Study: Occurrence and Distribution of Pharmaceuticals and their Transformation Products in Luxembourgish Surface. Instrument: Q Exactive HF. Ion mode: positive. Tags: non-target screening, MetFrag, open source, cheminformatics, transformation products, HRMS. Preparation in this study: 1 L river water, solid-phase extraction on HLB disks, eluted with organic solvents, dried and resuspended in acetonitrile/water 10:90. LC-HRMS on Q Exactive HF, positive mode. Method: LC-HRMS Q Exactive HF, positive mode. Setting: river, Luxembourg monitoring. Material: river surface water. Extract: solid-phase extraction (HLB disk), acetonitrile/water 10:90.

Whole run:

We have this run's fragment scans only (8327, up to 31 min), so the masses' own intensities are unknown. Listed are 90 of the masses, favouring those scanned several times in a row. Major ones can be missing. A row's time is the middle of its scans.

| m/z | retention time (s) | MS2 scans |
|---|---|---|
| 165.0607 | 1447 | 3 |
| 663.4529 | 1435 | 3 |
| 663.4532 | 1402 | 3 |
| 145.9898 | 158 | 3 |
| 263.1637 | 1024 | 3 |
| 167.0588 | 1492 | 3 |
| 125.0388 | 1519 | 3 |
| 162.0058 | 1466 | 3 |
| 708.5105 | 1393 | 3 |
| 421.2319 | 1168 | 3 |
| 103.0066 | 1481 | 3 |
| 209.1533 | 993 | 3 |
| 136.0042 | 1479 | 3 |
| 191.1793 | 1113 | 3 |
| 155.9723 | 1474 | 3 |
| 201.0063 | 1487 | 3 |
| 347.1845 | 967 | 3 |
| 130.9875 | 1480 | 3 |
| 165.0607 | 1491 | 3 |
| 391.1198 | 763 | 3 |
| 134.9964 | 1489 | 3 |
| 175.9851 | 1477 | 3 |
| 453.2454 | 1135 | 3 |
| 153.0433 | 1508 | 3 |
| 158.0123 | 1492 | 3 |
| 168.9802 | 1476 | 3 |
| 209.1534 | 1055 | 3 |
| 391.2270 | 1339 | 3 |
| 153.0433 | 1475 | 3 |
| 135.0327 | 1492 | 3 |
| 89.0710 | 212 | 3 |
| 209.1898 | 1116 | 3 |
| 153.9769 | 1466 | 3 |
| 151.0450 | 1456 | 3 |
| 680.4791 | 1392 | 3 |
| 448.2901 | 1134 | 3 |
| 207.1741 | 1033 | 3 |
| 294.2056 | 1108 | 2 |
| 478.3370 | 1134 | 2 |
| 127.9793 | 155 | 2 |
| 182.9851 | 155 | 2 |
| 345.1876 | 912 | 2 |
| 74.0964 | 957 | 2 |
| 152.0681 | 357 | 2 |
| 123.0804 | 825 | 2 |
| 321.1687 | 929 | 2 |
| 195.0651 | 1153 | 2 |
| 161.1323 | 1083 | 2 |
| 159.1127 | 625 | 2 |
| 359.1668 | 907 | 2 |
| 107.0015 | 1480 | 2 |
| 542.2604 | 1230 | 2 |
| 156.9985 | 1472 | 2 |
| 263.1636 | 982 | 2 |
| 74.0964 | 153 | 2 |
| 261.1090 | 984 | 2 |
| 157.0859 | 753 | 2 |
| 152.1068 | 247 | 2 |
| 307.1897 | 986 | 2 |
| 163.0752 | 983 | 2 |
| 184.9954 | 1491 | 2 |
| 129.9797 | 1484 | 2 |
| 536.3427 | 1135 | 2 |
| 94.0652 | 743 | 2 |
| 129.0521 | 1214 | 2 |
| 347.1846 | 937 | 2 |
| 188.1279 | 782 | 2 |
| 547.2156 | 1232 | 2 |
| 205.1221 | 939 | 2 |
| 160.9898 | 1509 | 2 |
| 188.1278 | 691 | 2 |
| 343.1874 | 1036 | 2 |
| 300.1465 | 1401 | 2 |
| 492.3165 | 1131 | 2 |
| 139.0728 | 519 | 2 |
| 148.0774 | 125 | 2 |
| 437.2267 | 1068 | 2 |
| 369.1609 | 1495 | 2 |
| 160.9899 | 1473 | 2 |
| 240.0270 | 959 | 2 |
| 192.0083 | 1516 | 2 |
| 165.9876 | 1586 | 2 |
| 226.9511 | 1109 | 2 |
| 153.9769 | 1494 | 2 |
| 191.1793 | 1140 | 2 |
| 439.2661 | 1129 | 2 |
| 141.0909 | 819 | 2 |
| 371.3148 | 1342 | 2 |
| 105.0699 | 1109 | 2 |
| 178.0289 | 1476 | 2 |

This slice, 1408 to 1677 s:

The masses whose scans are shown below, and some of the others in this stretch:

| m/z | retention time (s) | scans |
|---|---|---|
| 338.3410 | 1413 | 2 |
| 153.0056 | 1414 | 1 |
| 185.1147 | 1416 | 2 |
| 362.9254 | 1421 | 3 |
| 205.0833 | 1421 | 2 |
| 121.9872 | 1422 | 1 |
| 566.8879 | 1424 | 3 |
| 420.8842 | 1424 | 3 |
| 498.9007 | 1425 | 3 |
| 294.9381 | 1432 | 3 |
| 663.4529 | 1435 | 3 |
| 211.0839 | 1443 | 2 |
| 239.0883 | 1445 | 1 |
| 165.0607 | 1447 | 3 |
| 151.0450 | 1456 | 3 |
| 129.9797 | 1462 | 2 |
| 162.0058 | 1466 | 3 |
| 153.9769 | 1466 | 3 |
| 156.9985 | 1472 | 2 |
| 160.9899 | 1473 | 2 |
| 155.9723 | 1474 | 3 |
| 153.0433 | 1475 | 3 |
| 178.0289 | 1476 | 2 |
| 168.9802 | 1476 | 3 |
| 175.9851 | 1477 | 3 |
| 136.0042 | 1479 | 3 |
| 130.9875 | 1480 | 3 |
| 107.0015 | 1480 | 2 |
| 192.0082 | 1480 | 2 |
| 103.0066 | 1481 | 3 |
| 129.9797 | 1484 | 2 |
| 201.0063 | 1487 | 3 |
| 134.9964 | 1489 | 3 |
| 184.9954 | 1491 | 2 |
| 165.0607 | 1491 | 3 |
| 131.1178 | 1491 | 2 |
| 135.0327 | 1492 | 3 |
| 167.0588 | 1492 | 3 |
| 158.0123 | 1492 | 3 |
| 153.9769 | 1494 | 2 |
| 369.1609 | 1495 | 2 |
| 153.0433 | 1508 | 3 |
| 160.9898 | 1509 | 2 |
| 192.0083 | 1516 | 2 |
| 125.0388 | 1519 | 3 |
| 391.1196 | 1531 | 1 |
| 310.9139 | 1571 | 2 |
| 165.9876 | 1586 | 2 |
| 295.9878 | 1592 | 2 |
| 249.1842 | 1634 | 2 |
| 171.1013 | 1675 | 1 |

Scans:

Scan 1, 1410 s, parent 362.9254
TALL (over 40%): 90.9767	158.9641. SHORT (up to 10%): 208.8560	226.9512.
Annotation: Likely salt cluster ion.

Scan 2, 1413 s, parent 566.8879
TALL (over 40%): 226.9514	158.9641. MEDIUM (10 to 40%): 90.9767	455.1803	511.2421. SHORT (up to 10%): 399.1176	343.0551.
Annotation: Likely salt cluster ion.

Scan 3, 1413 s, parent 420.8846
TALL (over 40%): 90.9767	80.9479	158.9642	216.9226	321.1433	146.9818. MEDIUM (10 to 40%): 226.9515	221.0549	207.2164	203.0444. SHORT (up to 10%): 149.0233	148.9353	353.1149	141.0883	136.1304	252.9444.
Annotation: Likely inorganic or metal-containing ion.

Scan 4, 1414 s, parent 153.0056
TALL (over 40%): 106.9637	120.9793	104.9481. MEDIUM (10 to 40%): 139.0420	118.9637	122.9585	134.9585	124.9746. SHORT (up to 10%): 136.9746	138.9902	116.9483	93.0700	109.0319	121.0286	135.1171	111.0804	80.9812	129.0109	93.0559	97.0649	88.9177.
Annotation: Likely inorganic or metal-containing ion.

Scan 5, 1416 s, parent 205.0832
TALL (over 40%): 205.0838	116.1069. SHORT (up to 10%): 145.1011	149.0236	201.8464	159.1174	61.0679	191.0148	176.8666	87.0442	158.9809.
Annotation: By mass alone: 116.1069 C6H14NO+, 87.0442 C4H7O2+.

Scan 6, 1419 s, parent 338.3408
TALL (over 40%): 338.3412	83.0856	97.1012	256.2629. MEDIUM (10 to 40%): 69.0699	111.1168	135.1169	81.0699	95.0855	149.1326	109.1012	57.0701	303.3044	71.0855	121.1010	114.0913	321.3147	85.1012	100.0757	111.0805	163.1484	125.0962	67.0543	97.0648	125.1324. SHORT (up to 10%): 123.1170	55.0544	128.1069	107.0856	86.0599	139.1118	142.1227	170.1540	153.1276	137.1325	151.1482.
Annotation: Likely formula C22H43NO ([M+H]+, ion C22H44NO+).
Peak assignments: 55.0544 C4H7+ | 57.0701 C4H9+ | 67.0543 C5H7+ | 69.0699 C5H9+ | 71.0855 C5H11+ | 81.0699 C6H9+ | 83.0856 C6H11+ | 85.1012 C6H13+ | 86.0599 C4H8NO+ | 95.0855 C7H11+ | 97.0648 C6H9O+ | 97.1012 C7H13+ | 100.0757 C5H10NO+ | 107.0856 C8H11+ | 109.1012 C8H13+ | 111.0805 C7H11O+ | 111.1168 C8H15+ | 114.0913 C6H12NO+ | 121.1010 C9H13+ | 123.1170 C9H15+ | 125.0962 C8H13O+ | 125.1324 C9H17+ | 128.1069 C7H14NO+ | 135.1169 C10H15+ | 137.1325 C10H17+ | 139.1118 C9H15O+ | 142.1227 C8H16NO+ | 149.1326 C11H17+ | 151.1482 C11H19+ | 153.1276 C10H17O+ | 163.1484 C12H19+ | 170.1540 C10H20NO+ | 256.2629 C16H34NO+ | 303.3044 C22H39+ | 321.3147 C22H41O+ | 338.3412 precursor

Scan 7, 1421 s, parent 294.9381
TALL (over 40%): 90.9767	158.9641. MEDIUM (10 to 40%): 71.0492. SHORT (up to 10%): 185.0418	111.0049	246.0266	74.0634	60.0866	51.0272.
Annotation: Likely salt cluster ion. A better scan would help confirm this.

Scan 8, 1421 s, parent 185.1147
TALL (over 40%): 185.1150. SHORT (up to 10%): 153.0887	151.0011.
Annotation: Likely formula C8H18O3 ([M+Na]+, ion C8H18NaO3+). A better scan would help confirm this.
Peak assignments: 153.0887 C7H14NaO2+ | 185.1150 precursor

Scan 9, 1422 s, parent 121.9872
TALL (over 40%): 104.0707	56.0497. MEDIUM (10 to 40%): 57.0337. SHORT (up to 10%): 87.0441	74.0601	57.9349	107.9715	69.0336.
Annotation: Likely inorganic or metal-containing ion. A better scan would help confirm this.

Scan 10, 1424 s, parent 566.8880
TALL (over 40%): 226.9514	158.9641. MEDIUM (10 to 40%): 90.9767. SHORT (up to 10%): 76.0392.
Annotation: Likely salt cluster ion.

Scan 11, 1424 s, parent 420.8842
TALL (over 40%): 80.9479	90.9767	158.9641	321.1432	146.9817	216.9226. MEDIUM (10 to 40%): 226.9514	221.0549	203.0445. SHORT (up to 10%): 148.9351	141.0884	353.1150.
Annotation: Likely inorganic or metal-containing ion.

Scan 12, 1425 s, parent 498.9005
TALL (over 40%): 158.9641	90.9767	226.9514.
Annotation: Likely salt cluster ion.

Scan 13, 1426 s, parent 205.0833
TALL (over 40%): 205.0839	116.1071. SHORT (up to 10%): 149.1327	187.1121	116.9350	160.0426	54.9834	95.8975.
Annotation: By mass alone: 116.1071 C6H14NO+.

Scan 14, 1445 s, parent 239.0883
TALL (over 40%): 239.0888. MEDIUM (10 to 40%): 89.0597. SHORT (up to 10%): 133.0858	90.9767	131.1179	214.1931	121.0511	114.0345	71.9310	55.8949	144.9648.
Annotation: By mass alone: 133.0858 C6H13O3+, 121.0511 C5H5N4+, 89.0597 C4H9O2+. Often a marker: 133.0858 (polyethylene glycol unit), 89.0597 (polyethylene glycol unit); isomers are possible.

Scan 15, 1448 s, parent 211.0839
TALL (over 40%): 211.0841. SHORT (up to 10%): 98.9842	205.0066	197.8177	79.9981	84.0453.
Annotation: Ion formula probably C6H16N2O4P+.

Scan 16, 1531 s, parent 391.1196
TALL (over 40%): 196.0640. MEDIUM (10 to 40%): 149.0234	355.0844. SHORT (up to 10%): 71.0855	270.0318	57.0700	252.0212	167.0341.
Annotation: The ion at 196.0640 would be the monomer if this is a proton-bound dimer. Ranked ion formulas (unconfirmed): C14H24N4O5PS+ 0.24.

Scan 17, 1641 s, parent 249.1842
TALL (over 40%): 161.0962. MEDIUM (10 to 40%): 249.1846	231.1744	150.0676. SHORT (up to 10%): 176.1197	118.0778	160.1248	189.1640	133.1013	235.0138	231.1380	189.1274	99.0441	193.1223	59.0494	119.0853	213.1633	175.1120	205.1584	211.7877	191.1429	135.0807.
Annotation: Likely formula C16H24O2 ([M+H]+, ion C16H25O2+).
Peak assignments: 133.1013 C10H13+ | 150.0676 C9H10O2+• | 161.0962 C11H13O+ | 189.1640 C14H21+ | 231.1744 C16H23O+ | 249.1846 precursor

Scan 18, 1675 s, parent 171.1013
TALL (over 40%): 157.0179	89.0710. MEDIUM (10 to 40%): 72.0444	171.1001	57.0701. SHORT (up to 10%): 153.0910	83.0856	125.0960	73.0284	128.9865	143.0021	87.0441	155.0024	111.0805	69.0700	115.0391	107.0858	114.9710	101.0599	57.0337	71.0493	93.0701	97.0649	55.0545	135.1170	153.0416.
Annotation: By mass alone: 125.0960 C8H13O+, 87.0441 C4H7O2+, 83.0856 C6H11+, 73.0284 C3H5O2+, 57.0701 C4H9+.

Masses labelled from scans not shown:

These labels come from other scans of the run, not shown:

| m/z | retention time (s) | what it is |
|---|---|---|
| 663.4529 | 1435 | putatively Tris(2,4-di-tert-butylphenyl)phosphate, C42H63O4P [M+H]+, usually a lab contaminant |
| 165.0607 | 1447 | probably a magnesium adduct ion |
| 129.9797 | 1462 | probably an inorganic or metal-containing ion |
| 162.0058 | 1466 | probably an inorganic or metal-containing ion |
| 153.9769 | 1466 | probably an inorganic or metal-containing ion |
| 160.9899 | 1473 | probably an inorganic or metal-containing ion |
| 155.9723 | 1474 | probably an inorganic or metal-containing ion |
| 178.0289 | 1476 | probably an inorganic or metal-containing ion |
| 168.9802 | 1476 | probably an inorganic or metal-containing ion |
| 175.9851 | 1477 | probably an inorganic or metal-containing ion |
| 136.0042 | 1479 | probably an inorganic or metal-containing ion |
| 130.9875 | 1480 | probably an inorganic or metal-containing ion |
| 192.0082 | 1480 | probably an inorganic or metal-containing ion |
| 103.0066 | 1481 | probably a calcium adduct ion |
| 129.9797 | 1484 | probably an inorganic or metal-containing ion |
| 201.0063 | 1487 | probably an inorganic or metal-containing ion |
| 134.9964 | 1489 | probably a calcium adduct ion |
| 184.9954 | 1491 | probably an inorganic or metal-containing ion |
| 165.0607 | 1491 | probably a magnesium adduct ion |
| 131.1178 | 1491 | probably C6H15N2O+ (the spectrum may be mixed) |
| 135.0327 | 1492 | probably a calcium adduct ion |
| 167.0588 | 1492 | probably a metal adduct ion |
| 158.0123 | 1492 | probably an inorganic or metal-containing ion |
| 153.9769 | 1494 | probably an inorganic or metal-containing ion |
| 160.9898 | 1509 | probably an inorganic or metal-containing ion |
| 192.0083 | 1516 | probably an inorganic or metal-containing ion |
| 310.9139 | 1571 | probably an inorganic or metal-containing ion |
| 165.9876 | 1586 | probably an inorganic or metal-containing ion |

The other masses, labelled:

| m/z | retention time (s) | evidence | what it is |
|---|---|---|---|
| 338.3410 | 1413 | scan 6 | probably C22H43NO [M+H]+ |
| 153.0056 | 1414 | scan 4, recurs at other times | probably an inorganic or metal-containing ion (perhaps background, or a peak's tail) |
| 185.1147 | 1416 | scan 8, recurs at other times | probably C8H18O3 [M+Na]+ (perhaps background, or a peak's tail) |
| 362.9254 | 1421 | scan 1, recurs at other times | probably a salt cluster ion (perhaps background, or a peak's tail) |
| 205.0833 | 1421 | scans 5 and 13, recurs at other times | no label (perhaps background, or a peak's tail) |
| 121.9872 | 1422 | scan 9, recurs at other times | probably an inorganic or metal-containing ion (perhaps background, or a peak's tail) |
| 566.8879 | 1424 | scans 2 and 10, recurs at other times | probably a salt cluster ion (perhaps background, or a peak's tail) |
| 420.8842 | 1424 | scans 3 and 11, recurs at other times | probably an inorganic or metal-containing ion (perhaps background, or a peak's tail) |
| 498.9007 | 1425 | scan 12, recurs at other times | probably a salt cluster ion (perhaps background, or a peak's tail) |
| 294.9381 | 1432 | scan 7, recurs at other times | probably a salt cluster ion (perhaps background, or a peak's tail) |
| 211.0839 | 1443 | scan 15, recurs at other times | tentatively C6H16N2O4P+ (perhaps background, or a peak's tail) |
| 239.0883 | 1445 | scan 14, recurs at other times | no label (perhaps background, or a peak's tail) |
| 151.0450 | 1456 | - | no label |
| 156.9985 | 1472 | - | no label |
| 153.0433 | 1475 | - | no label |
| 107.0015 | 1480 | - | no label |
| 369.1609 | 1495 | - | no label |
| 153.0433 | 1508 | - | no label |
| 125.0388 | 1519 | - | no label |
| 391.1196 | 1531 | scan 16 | no label |
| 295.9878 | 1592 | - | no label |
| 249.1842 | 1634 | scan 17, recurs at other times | probably C16H24O2 [M+H]+ (perhaps background, or a peak's tail) |
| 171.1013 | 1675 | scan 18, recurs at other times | no label (perhaps background, or a peak's tail) |